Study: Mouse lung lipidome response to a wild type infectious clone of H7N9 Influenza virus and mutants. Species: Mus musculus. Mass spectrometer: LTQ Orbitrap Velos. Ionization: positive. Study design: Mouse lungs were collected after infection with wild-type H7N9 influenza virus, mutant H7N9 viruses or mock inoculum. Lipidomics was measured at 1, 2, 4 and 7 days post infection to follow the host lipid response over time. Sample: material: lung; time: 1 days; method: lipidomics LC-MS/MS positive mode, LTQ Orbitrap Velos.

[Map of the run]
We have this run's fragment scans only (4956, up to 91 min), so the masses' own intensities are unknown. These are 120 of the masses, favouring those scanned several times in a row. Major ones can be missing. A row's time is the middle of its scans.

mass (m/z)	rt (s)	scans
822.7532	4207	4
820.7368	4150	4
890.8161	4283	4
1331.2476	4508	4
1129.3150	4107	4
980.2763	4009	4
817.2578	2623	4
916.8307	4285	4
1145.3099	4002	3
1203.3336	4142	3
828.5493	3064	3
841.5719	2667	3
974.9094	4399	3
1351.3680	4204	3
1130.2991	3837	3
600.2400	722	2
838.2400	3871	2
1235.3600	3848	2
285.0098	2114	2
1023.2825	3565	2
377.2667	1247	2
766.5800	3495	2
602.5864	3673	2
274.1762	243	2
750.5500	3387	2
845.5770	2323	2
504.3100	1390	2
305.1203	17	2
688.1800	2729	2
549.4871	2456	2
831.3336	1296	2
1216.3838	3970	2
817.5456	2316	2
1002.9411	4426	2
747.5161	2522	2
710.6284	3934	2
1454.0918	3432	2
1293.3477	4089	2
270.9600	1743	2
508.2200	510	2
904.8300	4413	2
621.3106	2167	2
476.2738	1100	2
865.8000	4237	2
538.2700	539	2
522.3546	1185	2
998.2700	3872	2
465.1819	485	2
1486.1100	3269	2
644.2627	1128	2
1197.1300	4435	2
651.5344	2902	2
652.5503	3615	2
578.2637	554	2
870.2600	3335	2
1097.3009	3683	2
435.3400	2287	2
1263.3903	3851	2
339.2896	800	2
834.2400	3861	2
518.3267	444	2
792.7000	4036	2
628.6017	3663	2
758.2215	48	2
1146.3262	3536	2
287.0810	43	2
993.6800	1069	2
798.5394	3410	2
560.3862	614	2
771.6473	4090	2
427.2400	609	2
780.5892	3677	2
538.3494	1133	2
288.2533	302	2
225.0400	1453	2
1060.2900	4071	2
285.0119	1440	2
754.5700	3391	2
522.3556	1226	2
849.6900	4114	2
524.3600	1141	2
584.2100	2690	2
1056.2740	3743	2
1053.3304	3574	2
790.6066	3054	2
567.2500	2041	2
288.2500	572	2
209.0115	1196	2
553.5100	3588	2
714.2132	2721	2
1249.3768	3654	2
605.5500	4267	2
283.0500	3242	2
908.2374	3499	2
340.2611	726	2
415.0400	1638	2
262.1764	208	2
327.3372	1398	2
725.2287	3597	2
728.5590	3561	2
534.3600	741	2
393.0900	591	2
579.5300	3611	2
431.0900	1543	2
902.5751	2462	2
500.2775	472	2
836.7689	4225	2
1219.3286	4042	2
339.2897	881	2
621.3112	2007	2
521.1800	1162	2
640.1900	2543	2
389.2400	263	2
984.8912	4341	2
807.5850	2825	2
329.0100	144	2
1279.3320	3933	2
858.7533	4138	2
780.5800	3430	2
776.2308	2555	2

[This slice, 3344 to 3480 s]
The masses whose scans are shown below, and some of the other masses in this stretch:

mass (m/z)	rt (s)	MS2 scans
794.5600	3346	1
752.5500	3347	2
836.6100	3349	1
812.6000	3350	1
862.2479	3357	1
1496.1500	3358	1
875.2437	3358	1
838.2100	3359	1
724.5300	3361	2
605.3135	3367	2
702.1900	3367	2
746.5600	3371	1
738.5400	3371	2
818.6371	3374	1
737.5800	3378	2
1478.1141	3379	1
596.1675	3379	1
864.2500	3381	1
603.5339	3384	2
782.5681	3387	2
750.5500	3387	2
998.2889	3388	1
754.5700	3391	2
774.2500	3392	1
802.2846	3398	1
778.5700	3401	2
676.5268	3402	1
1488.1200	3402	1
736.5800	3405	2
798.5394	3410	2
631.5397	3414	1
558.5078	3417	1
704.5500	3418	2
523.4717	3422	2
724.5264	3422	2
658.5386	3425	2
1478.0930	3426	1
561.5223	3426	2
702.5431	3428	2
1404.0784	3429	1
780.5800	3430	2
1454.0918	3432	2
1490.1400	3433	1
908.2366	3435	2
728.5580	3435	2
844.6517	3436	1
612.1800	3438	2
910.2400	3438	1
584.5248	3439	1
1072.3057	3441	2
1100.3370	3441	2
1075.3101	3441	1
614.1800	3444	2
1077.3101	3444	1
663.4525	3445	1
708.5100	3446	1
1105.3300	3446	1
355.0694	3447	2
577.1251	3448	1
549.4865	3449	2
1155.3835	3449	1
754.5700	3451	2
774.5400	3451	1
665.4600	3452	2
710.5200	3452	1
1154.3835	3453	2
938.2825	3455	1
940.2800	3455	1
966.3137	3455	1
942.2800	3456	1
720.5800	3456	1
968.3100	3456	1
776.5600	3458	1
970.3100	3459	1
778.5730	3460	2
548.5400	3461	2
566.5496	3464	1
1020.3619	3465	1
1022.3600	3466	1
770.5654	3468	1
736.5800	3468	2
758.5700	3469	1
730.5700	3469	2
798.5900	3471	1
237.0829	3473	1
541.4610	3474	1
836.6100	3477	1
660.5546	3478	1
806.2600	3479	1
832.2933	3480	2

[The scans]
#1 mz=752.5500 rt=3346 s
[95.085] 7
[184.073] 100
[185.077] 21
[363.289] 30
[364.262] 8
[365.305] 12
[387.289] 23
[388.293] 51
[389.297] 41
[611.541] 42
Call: Low-mass fragments fit 95.085 C7H11+.

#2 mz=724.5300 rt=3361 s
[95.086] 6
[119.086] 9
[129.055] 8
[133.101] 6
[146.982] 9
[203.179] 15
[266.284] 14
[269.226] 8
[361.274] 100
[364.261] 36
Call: Composition C41H75NO7P+; not identified further.
Peak assignments:
  95.086 C7H11+
  119.086 C9H11+
  129.055 C6H9O3+
  133.101 C10H13+
  203.179 C15H23+
  266.284 C18H36N+
  269.226 C20H29+
  361.274 C23H37O3+
  364.261 C18H39NO4P+

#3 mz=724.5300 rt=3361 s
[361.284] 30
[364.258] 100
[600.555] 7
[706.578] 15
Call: Composition C41H75NO7P+; not identified further. This scan alone may not settle the call.

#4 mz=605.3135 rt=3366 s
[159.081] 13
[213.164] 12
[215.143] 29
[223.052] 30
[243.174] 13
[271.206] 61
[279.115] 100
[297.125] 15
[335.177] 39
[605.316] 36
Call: Level 3: C33H50O6P2 | [M+H]+ | Bis (2,4-di-tert-butylphenyl) pentaerythritol diphosphite or isomer | c1c(C(C)(C)C)ccc(OP2OCC3(COP(Oc4ccc(C(C)(C)C)cc4C(C)(C)C)OC3)CO2)c1C(C)(C)C.
Peak assignments:
  159.081 C11H11O+
  213.164 C16H21+
  215.143 C15H19O+
  223.052 C11H12O3P+
  243.174 C17H23O+
  271.206 C19H27O+
  279.115 C15H20O3P+
  335.177 C19H28O3P+
  605.316 C33H51O6P2+ precursor

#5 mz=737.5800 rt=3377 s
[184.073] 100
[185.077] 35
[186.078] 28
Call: Formula candidates: C39H82N2O8P+ 0.29.

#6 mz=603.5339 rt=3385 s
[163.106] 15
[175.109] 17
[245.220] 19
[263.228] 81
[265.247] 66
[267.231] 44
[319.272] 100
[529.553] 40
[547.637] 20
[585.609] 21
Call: Composition C39H71O4+; not identified further. This scan alone may not settle the call.

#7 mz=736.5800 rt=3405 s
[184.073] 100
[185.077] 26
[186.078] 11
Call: A weak lead: PC O-32:0;O, C40H82NO8P, [M+H]+.
Peak assignments:
  184.073 C5H15NO4P+

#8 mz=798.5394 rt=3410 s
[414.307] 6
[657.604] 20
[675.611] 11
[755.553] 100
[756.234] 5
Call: Composition C45H78NNaO7P+; not identified further. This scan alone may not settle the call. Some main peaks are unassigned, so the spectrum may be mixed.

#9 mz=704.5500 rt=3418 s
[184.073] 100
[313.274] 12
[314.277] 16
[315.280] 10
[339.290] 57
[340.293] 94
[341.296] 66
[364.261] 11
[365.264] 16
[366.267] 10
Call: A weak lead: PE O-34:2, C39H76NO7P, [M+H]+. What was isolated is the M+2 isotope of that ion.

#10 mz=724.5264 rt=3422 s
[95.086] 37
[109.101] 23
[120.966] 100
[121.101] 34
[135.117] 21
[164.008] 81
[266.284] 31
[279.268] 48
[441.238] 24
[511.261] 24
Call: Composition C39H76NNaO7P+; not identified further. Likely class: Glycerophospholipids.
Peak assignments:
  95.086 C7H11+
  109.101 C8H13+
  121.101 C9H13+
  135.117 C10H15+
  164.008 C2H8NNaO4P+
  266.284 C18H36N+
  279.268 C19H35O+
  441.238 C21H39NaO6P+

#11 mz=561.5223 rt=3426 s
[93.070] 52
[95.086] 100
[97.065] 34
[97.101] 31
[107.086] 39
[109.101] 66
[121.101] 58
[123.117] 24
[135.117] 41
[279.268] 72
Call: Ion C37H69O3+, likely [M+H]+ of C37H68O3; structure open.
Peak assignments:
  93.070 C7H9+
  95.086 C7H11+
  97.065 C6H9O+
  97.101 C7H13+
  107.086 C8H11+
  109.101 C8H13+
  121.101 C9H13+
  123.117 C9H15+
  135.117 C10H15+
  279.268 C19H35O+

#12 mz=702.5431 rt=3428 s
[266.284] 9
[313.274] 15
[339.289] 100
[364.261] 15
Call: Ion C39H77NO7P+, likely [M+H]+ of C39H76NO7P; structure open.
Peak assignments:
  266.284 C18H36N+
  313.274 C19H37O3+
  339.289 C21H39O3+
  364.261 C18H39NO4P+

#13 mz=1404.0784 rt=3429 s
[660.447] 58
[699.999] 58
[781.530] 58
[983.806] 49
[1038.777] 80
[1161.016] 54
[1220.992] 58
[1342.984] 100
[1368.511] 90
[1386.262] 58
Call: Composition C78H153N2O14P2+; not identified further. Another ion of the same compound would help confirm this.

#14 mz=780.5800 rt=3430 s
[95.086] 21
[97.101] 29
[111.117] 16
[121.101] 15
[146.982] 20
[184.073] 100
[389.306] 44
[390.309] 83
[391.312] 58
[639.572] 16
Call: Low-mass fragments fit 121.101 C9H13+, 111.117 C8H15+, 97.101 C7H13+, 95.086 C7H11+.

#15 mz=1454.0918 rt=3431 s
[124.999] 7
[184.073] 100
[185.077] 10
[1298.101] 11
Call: Ion formula probably C80H156N2NaO14P2+.

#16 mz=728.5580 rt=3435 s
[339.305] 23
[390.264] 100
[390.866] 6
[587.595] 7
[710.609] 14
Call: Composition C41H79NO7P+; not identified further. Likely class: Glycerophospholipids. This scan alone may not settle the call.
Peak assignments:
  339.305 C25H39+
  390.264 C23H36NO4+

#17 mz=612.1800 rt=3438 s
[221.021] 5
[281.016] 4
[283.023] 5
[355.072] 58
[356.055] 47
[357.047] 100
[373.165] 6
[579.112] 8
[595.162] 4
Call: Likely siloxane background ion.

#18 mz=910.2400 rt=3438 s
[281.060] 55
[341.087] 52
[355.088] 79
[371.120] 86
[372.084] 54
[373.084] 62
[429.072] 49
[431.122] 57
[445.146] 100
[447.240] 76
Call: Likely siloxane background ion. This scan alone may not settle the call.

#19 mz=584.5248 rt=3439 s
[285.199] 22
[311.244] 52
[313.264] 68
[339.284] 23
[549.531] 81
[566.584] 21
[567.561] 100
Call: Ion formula probably C35H70NO5+. Some main peaks are unassigned, so the spectrum may be mixed.

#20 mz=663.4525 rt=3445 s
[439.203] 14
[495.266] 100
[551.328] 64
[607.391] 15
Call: Likely Tris(2,4-di-tert-butylphenyl)phosphate, CC(C)(C)c1ccc(OP(=O)(Oc2ccc(C(C)(C)C)cc2C(C)(C)C)Oc2ccc(C(C)(C)C)cc2C(C)(C)C)c(C(C)(C)C)c1 (C42H63O4P, [M+H]+). Likely class: Organic phosphoric acids and derivatives.
Chance of each structure for C42H63O4P [M+H]+:
  Tris(2,4-di-tert-butylphenyl)phosphate, CC(C)(C)c1ccc(OP(=O)(Oc2ccc(C(C)(C)C)cc2C(C)(C)C)Oc2ccc(C(C)(C)C)cc2C(C)(C)C)c(C(C)(C)C)c1 0.80
  tris(3,5-ditert-butylphenyl) phosphate, CC(C)(C)c1cc(OP(=O)(Oc2cc(C(C)(C)C)cc(C(C)(C)C)c2)Oc2cc(C(C)(C)C)cc(C(C)(C)C)c2)cc(C(C)(C)C)c1 0.04
  not listed 0.16
Peak assignments:
  439.203 C26H32O4P+
  495.266 C30H40O4P+
  551.328 C34H48O4P+
  607.391 C38H56O4P+ loss of C4H8

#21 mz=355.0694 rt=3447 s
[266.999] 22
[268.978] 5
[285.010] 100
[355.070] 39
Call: Likely siloxane background ion.

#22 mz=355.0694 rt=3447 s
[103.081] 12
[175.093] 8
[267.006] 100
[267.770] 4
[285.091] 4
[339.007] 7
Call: Likely siloxane background ion. This scan alone may not settle the call.

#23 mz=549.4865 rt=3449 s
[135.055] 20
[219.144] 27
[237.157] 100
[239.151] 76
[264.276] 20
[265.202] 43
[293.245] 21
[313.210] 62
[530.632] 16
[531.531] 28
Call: Composition C35H65O4+; not identified further. This scan alone may not settle the call.

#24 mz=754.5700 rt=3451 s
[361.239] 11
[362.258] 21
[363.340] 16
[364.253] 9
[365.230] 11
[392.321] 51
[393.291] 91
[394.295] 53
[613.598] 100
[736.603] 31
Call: Formula candidates: C41H82NNaO7P+ 0.38.

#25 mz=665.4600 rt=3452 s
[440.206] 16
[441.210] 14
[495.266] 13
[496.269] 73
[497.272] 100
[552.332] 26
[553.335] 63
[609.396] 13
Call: Ion formula probably C42H64O4P+. What was isolated is the M+2 isotope of that ion.

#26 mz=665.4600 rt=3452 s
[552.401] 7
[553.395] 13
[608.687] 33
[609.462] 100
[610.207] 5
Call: Ion formula probably C42H64O4P+. What was isolated is the M+2 isotope of that ion.

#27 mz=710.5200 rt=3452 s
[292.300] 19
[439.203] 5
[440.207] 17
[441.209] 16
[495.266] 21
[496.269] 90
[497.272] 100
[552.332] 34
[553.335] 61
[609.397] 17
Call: Formula candidates: C40H72NO9+ 0.64. The first would be C40H71NO9 as [M+H]+. Under C40H72NO9+: peaks explained: 609.397 C34H57O9+, 553.335 C30H49O9+, 497.272 C26H41O9+, 292.300 C20H38N+.

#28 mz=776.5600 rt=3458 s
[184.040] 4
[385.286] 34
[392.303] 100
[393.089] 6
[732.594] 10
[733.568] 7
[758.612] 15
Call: Composition C45H79NO7P+; not identified further. This scan alone may not settle the call.

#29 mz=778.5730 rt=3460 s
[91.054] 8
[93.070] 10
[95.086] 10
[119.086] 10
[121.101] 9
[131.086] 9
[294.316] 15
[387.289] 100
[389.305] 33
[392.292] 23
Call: Composition C45H81NO7P+; not identified further. Likely class: Glycerophospholipids.
Peak assignments:
  91.054 C7H7+
  93.070 C7H9+
  95.086 C7H11+
  119.086 C9H11+
  121.101 C9H13+
  131.086 C10H11+
  294.316 C20H40N+
  387.289 C25H39O3+
  389.305 C25H41O3+
  392.292 C20H43NO4P+

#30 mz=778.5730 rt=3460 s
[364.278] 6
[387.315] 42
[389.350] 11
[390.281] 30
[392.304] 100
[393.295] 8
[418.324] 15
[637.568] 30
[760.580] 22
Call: Composition C45H81NO7P+; not identified further. Likely class: Glycerophospholipids. This scan alone may not settle the call.
Peak assignments:
  387.315 C25H41NO2+•
  390.281 C27H36NO+
  637.568 C40H78O3P+

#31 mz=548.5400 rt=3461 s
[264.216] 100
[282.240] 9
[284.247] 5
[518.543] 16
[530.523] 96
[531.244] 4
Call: Composition C36H70NO2+; not identified further. This scan alone may not settle the call.

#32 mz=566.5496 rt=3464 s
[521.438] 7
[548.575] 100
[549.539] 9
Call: Ion formula probably C36H72NO3+. This scan alone may not settle the call. Some main peaks are unassigned, so the spectrum may be mixed.

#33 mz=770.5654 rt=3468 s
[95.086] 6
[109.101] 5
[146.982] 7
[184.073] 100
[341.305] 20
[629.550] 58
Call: Composition C43H81NO8P+; not identified further. Likely class: Glycerophospholipids. This scan alone may not settle the call.
Peak assignments:
  95.086 C7H11+
  109.101 C8H13+
  184.073 C5H15NO4P+
  341.305 C21H41O3+
  629.550 C41H73O4+

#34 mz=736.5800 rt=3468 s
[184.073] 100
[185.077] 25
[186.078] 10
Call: A weak lead: PC O-32:0;O, C40H82NO8P, [M+H]+.
Peak assignments:
  184.073 C5H15NO4P+

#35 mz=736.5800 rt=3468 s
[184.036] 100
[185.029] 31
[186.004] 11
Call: Ion formula probably C40H83NO8P+. This scan alone may not settle the call.

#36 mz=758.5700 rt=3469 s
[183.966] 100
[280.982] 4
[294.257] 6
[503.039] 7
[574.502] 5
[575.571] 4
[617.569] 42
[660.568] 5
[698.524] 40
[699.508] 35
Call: Ion formula probably C40H82NNaO8P+. Another ion of the same compound would help confirm this.

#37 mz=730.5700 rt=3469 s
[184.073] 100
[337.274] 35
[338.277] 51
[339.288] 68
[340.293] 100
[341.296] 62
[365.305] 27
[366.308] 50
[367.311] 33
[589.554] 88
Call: Level 4: C41H81NO7P+.
Peak assignments:
  184.073 C5H15NO4P+
  337.274 C21H37O3+
  339.288 C21H39O3+
  365.305 C23H41O3+
  589.554 C39H73O3+

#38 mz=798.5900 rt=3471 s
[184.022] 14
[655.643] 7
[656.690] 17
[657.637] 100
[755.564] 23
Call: Ion formula probably C45H83NO8P+. What was isolated is the M+2 isotope of that ion.

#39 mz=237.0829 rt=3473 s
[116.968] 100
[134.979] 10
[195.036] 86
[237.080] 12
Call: Likely inorganic or metal-containing ion.

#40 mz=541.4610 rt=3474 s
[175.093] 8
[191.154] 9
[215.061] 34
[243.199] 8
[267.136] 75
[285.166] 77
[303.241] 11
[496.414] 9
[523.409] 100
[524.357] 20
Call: Composition C36H61O3+; not identified further. This scan alone may not settle the call.

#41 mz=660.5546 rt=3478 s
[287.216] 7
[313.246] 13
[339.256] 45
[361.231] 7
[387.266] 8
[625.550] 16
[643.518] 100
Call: Ion formula probably C41H74NO5+.

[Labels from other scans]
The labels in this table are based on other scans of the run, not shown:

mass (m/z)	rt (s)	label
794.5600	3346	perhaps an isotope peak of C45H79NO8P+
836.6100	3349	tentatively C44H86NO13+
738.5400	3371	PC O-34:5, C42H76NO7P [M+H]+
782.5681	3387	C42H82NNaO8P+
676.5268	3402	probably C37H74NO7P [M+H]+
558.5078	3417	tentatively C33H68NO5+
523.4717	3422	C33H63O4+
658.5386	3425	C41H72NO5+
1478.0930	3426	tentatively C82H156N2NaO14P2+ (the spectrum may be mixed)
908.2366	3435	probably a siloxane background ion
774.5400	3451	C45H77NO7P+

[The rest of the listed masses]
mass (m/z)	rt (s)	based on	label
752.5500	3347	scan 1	unknown
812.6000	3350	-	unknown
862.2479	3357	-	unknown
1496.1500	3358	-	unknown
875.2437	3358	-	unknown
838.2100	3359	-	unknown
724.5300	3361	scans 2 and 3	C41H75NO7P+
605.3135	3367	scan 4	tentatively Bis (2,4-di-tert-butylphenyl) pentaerythritol diphosphite or an isomer, C33H50O6P2 [M+H]+, usually a lab contaminant
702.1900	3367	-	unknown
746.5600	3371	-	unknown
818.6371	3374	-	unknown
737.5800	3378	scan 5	unknown
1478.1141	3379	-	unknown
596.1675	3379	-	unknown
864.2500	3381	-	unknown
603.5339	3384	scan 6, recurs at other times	probably C39H71O4+ (perhaps background, or a peak's tail)
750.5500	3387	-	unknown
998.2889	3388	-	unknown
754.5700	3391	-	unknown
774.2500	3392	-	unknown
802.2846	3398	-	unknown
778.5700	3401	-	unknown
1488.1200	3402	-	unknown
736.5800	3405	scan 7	tentatively PC O-32:0;O, C40H82NO8P [M+H]+
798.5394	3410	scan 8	probably C45H78NNaO7P+ (the spectrum may be mixed)
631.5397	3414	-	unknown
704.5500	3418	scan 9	perhaps an isotope peak of C39H77NO7P+
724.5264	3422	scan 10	C39H76NNaO7P+
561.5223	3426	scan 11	probably C37H68O3 [M+H]+
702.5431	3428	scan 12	probably C39H76NO7P [M+H]+
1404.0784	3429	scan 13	probably C78H153N2O14P2+
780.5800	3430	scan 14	unknown
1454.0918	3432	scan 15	tentatively C80H156N2NaO14P2+
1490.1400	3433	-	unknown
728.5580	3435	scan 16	probably C41H79NO7P+
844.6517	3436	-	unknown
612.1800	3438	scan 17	probably a siloxane background ion
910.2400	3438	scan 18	probably a siloxane background ion
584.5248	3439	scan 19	tentatively C35H70NO5+ (the spectrum may be mixed)
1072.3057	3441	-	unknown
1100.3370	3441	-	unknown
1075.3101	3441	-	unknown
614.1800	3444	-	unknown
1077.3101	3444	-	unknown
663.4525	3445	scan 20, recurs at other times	likely Tris(2,4-di-tert-butylphenyl)phosphate, C42H63O4P [M+H]+, usually a lab contaminant (perhaps background, or a peak's tail)
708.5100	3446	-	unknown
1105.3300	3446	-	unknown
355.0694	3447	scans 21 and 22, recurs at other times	probably a siloxane background ion (perhaps background, or a peak's tail)
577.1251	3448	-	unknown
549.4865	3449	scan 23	probably C35H65O4+
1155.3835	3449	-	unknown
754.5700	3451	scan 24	unknown
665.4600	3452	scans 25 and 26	perhaps an isotope peak of C42H64O4P+
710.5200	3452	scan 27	unknown
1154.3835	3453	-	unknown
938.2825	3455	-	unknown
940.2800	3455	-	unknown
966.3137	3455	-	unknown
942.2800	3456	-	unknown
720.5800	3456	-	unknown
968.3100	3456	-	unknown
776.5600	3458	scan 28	probably C45H79NO7P+
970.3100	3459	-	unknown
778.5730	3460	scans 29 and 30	C45H81NO7P+
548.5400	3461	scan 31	probably C36H70NO2+
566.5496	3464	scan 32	tentatively C36H72NO3+ (the spectrum may be mixed)
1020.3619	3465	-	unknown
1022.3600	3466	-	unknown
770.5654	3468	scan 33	probably C43H81NO8P+
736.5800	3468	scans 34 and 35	tentatively PC O-32:0;O, C40H82NO8P [M+H]+
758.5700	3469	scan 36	tentatively C40H82NNaO8P+
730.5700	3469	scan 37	C41H81NO7P+
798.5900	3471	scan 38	perhaps an isotope peak of C45H83NO8P+
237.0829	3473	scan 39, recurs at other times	probably an inorganic or metal-containing ion (perhaps background, or a peak's tail)
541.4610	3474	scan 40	probably C36H61O3+
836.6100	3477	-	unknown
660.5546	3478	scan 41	tentatively C41H74NO5+
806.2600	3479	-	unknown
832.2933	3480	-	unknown